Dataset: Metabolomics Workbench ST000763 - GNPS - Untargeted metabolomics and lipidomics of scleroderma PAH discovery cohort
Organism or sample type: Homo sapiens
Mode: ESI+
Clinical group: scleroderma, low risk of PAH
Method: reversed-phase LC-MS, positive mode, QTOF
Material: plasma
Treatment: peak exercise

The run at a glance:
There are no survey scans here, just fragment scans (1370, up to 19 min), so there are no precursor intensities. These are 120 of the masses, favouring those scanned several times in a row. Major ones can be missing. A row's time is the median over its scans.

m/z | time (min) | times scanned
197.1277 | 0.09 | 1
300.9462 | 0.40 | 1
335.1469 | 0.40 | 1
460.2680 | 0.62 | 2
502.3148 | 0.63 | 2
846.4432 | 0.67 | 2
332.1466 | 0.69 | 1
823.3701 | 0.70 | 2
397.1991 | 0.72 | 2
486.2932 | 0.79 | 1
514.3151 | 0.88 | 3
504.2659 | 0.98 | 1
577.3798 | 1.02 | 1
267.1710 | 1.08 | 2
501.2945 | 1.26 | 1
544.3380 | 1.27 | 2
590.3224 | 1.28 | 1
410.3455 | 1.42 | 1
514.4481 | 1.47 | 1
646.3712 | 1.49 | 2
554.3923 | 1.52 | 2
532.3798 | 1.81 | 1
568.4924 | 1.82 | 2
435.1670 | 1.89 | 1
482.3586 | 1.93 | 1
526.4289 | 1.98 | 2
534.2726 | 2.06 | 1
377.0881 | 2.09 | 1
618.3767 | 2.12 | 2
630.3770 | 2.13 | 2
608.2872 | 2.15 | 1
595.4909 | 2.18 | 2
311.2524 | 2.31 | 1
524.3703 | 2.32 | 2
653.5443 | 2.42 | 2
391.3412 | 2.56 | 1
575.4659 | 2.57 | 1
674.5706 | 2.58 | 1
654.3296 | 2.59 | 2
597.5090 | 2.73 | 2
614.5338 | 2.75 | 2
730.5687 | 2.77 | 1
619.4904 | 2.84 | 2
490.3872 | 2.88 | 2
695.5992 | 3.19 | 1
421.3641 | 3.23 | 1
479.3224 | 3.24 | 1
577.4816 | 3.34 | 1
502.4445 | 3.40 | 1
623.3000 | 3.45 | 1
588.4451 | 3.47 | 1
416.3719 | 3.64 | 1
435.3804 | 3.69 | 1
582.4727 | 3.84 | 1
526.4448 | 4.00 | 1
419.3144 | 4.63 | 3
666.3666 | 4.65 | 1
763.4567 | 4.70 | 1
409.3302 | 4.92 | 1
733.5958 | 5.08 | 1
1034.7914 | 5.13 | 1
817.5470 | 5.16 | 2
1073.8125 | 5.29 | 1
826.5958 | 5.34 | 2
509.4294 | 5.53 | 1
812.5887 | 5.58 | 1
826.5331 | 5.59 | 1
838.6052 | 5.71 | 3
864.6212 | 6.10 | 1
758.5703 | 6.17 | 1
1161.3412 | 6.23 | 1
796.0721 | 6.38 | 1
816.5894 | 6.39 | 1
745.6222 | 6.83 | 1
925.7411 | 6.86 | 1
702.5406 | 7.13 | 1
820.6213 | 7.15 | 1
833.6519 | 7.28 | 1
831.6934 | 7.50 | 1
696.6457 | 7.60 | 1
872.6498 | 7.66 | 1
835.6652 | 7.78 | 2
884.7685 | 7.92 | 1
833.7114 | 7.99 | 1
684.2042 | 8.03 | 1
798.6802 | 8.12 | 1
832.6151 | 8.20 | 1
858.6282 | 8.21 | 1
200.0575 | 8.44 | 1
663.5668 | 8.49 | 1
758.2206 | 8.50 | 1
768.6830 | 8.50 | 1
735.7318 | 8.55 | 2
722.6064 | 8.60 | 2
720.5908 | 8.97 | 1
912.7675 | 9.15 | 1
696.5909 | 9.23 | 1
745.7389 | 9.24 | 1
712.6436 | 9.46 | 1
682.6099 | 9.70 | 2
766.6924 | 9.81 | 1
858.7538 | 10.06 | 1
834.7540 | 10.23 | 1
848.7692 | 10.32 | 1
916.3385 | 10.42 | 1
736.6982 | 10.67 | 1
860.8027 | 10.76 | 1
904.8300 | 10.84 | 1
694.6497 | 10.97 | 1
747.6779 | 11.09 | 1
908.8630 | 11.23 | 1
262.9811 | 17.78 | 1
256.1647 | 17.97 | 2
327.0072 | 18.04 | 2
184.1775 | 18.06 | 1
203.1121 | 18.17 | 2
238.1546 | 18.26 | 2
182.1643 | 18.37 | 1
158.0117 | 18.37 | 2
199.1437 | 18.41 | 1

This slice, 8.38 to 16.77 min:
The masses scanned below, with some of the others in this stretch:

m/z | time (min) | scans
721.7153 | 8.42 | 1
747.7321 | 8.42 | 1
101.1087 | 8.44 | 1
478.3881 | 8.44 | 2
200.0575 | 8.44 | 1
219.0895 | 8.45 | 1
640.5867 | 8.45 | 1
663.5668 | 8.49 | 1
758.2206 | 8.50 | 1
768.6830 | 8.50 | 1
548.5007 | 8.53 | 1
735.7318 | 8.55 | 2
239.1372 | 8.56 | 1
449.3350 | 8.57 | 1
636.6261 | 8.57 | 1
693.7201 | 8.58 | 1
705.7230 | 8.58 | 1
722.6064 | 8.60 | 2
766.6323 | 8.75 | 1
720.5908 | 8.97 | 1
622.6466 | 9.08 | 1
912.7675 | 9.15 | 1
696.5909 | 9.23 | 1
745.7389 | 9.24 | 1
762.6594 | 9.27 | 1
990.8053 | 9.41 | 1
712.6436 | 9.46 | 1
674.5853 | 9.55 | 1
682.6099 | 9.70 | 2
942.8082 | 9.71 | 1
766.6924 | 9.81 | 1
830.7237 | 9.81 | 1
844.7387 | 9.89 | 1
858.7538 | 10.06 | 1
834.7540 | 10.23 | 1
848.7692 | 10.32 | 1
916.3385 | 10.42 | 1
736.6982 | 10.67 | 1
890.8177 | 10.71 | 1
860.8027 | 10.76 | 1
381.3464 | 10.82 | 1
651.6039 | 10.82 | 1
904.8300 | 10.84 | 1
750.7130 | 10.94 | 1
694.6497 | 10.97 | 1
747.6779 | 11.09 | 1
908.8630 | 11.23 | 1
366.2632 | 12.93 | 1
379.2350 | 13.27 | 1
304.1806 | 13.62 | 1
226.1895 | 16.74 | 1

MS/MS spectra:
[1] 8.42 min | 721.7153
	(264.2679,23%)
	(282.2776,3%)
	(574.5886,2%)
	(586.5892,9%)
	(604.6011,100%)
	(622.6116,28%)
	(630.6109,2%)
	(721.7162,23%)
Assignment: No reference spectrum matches. Ranked ion formulas (unconfirmed): C46H93N2O3+ 0.38.

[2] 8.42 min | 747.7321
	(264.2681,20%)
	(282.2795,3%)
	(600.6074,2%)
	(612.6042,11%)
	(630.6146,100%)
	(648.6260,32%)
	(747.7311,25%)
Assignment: A weak lead: Cer 48:3;O2, C48H91NO3, [M+NH4]+.
Peak assignments: 264.2681: C18H34N+ | 630.6146: C42H80NO2+ (C6H15NO lost) | 648.6260: C42H82NO3+ (C6H13N lost) | 747.7311: C48H95N2O3+ precursor

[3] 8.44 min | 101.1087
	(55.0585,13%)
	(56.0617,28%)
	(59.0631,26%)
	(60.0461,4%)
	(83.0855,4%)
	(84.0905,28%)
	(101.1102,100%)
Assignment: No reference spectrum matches. Formula: undetermined. Neutral losses: C3H6 to 59.0631.

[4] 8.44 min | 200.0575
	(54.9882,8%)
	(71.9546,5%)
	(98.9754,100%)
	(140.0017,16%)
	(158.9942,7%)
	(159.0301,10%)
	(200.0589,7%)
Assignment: Likely calcium adduct ion: CaC7H14NO3+.

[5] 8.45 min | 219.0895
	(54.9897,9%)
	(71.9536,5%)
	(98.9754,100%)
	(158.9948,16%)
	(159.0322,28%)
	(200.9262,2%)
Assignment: Likely metal adduct ion.

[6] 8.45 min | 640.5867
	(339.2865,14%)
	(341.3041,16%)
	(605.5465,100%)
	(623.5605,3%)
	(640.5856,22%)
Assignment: Ion formula probably C39H78NO5+. This ion alone may not settle the call.

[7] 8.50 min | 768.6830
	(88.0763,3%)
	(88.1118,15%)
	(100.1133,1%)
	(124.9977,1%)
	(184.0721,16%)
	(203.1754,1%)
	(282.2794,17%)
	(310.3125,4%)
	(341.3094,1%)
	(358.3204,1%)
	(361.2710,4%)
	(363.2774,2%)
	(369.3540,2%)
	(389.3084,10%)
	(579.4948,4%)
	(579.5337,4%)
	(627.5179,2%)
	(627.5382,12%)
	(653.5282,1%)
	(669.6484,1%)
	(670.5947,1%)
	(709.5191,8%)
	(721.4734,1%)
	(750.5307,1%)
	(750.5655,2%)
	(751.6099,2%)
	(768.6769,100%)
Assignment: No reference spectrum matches. Formula: undetermined. Fragments with one fitting formula: 88.1118 C5H14N+, 88.0763 C4H10NO+.

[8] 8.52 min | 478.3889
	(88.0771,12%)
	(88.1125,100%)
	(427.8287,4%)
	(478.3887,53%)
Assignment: Ion formula probably C29H52NO4+. A better scan would help confirm this.
Peak assignments: 88.1125: C5H14N+ | 478.3887: C29H52NO4+ precursor

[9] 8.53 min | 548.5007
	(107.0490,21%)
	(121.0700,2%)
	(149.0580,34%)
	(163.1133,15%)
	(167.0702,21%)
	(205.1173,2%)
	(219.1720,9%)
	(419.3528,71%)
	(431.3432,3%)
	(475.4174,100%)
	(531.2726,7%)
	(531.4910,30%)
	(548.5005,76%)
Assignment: Tentatively Irganox 1076, CCCCCCCCCCCCCCCCCCOC(=O)CCc1cc(C(C)(C)C)c(O)c(C(C)(C)C)c1 or a related isomer (C35H62O3, [M+NH4]+). A better scan would help confirm this.
Peak assignments: 107.0490: C7H7O+ | 167.0702: C9H11O3+ | 419.3528: C27H47O3+ (C8H19N lost) | 475.4174: C31H55O3+ (C4H11N lost) | 548.5005: C35H66NO3+ precursor

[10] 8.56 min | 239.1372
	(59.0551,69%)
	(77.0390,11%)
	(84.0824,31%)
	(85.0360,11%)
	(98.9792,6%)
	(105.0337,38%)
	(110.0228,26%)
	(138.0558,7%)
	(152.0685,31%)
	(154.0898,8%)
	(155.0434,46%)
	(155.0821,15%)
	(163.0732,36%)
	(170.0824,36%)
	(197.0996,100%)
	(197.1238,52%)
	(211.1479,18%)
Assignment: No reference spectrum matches. Formula: undetermined.

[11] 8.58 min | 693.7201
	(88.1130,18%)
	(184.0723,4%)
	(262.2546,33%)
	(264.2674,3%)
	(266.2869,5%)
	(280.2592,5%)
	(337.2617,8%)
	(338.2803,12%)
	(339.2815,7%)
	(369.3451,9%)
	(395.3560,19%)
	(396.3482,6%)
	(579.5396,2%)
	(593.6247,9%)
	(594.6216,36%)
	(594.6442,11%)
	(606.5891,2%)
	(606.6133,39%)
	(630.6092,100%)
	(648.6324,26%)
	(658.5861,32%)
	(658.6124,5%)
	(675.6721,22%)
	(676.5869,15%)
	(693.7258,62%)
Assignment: Likely inorganic or metal-containing ion. A better scan would help confirm this.

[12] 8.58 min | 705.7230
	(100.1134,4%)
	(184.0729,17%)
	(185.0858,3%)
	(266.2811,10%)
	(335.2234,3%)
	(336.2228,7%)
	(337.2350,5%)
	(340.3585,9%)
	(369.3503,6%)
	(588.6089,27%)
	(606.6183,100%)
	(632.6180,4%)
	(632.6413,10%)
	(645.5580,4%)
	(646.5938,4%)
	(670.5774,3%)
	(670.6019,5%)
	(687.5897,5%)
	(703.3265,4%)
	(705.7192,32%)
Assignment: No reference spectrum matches. Ranked ion formulas (unconfirmed): C46H93N2O2+ 0.26.

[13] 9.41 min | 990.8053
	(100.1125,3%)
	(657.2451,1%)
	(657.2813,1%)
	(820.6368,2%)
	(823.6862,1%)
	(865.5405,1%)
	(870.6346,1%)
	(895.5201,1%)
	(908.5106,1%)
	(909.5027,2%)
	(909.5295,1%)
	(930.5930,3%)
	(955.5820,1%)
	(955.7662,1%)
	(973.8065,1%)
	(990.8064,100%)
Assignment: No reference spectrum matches. Formula: undetermined. Neutral losses: H2O + NH3 to 955.7662. Fragments with one fitting formula: 100.1125 C6H14N+.

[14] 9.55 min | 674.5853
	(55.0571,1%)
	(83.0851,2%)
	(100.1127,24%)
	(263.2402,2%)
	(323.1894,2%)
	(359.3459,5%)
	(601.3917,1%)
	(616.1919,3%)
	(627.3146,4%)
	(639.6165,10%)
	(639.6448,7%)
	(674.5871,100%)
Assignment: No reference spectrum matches. Formula: undetermined. Fragments with one fitting formula: 100.1127 C6H14N+, 83.0851 C6H11+.

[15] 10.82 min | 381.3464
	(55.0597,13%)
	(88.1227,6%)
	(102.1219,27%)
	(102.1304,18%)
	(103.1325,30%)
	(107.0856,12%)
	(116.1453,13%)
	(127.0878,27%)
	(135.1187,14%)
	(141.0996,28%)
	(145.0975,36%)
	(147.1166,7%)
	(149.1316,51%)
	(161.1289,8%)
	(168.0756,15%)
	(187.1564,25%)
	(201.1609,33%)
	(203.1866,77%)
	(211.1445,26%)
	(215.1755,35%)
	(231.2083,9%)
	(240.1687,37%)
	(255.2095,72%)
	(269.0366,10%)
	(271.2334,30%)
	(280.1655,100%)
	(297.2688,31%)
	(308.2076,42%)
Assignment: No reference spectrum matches. Formula: undetermined. Fragments with one fitting formula: 149.1316 C11H17+, 147.1166 C11H15+, 107.0856 C8H11+.

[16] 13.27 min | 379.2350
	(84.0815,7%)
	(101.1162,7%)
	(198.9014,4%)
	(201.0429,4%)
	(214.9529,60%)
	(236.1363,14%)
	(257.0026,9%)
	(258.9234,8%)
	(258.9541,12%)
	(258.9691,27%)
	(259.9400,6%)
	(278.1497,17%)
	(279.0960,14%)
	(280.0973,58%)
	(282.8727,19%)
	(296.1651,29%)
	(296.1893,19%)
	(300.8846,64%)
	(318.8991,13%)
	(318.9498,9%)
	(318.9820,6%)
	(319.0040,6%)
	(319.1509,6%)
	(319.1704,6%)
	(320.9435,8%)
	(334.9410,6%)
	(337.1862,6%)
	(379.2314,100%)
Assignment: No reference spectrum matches. Formula: undetermined. Fragments with one fitting formula: 84.0815 C5H10N+.

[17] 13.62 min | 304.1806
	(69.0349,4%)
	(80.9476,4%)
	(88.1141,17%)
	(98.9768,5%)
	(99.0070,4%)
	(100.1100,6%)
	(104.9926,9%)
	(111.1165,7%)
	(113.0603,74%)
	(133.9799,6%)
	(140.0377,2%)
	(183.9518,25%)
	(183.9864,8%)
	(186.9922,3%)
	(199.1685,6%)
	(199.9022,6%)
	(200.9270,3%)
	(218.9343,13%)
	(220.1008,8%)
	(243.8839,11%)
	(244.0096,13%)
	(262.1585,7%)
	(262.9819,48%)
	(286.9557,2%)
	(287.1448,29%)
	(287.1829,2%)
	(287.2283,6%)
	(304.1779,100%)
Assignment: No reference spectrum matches. Formula: undetermined. Fragments with one fitting formula: 113.0603 C6H9O2+, 111.1165 C8H15+, 99.0070 C4H3O3+.

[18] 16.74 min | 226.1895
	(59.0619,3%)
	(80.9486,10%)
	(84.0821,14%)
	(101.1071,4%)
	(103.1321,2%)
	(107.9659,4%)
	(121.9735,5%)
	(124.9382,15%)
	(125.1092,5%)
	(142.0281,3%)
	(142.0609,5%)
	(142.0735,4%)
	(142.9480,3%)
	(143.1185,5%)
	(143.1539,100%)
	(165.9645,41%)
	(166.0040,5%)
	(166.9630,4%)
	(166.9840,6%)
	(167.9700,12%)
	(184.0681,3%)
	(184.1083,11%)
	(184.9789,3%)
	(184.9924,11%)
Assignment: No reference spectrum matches. Formula: undetermined. Fragments with one fitting formula: 143.1539 C8H19N2+.

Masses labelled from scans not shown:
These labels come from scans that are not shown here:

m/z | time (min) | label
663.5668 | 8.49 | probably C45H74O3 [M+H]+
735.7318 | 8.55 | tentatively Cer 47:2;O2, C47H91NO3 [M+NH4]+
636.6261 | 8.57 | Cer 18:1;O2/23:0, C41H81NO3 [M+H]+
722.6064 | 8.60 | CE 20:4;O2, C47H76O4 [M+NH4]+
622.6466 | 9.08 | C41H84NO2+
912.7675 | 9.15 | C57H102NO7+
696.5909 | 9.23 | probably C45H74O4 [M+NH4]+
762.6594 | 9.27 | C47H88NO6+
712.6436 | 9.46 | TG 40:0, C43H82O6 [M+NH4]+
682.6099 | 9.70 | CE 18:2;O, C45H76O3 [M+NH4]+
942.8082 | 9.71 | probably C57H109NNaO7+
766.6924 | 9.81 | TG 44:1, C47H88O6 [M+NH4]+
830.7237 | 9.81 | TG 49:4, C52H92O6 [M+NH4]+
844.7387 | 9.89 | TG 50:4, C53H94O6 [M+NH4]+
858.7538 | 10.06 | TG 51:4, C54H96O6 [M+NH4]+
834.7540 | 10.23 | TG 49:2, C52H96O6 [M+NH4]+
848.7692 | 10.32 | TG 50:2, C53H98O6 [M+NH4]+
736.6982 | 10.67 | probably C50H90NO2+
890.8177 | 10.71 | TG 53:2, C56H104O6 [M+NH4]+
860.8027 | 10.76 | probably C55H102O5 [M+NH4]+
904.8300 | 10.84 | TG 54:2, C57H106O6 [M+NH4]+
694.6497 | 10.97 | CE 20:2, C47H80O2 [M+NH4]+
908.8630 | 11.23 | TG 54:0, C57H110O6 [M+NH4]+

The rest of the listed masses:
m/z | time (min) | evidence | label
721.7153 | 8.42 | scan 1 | unlabelled
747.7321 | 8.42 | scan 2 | tentatively Cer 48:3;O2, C48H91NO3 [M+NH4]+
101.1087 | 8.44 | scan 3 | unlabelled
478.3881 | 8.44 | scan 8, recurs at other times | tentatively C29H52NO4+ (perhaps background, or a peak's tail)
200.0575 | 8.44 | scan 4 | probably a calcium adduct ion
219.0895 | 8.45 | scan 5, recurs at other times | probably a metal adduct ion (perhaps background, or a peak's tail)
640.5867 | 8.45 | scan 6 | tentatively C39H78NO5+
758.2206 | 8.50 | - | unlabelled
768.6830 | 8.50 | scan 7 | unlabelled
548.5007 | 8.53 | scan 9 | tentatively Irganox 1076 or an isomer, C35H62O3 [M+NH4]+, usually a lab contaminant
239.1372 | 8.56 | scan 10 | unlabelled
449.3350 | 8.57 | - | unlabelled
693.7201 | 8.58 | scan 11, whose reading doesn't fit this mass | unlabelled
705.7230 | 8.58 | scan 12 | unlabelled
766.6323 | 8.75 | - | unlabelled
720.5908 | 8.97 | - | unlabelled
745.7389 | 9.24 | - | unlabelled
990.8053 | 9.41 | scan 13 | unlabelled
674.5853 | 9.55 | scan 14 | unlabelled
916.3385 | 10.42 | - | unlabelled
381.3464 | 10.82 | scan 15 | unlabelled
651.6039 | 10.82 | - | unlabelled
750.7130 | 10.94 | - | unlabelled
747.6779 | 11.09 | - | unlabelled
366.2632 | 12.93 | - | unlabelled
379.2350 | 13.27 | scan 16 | unlabelled
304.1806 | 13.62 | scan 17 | unlabelled
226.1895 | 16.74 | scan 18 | unlabelled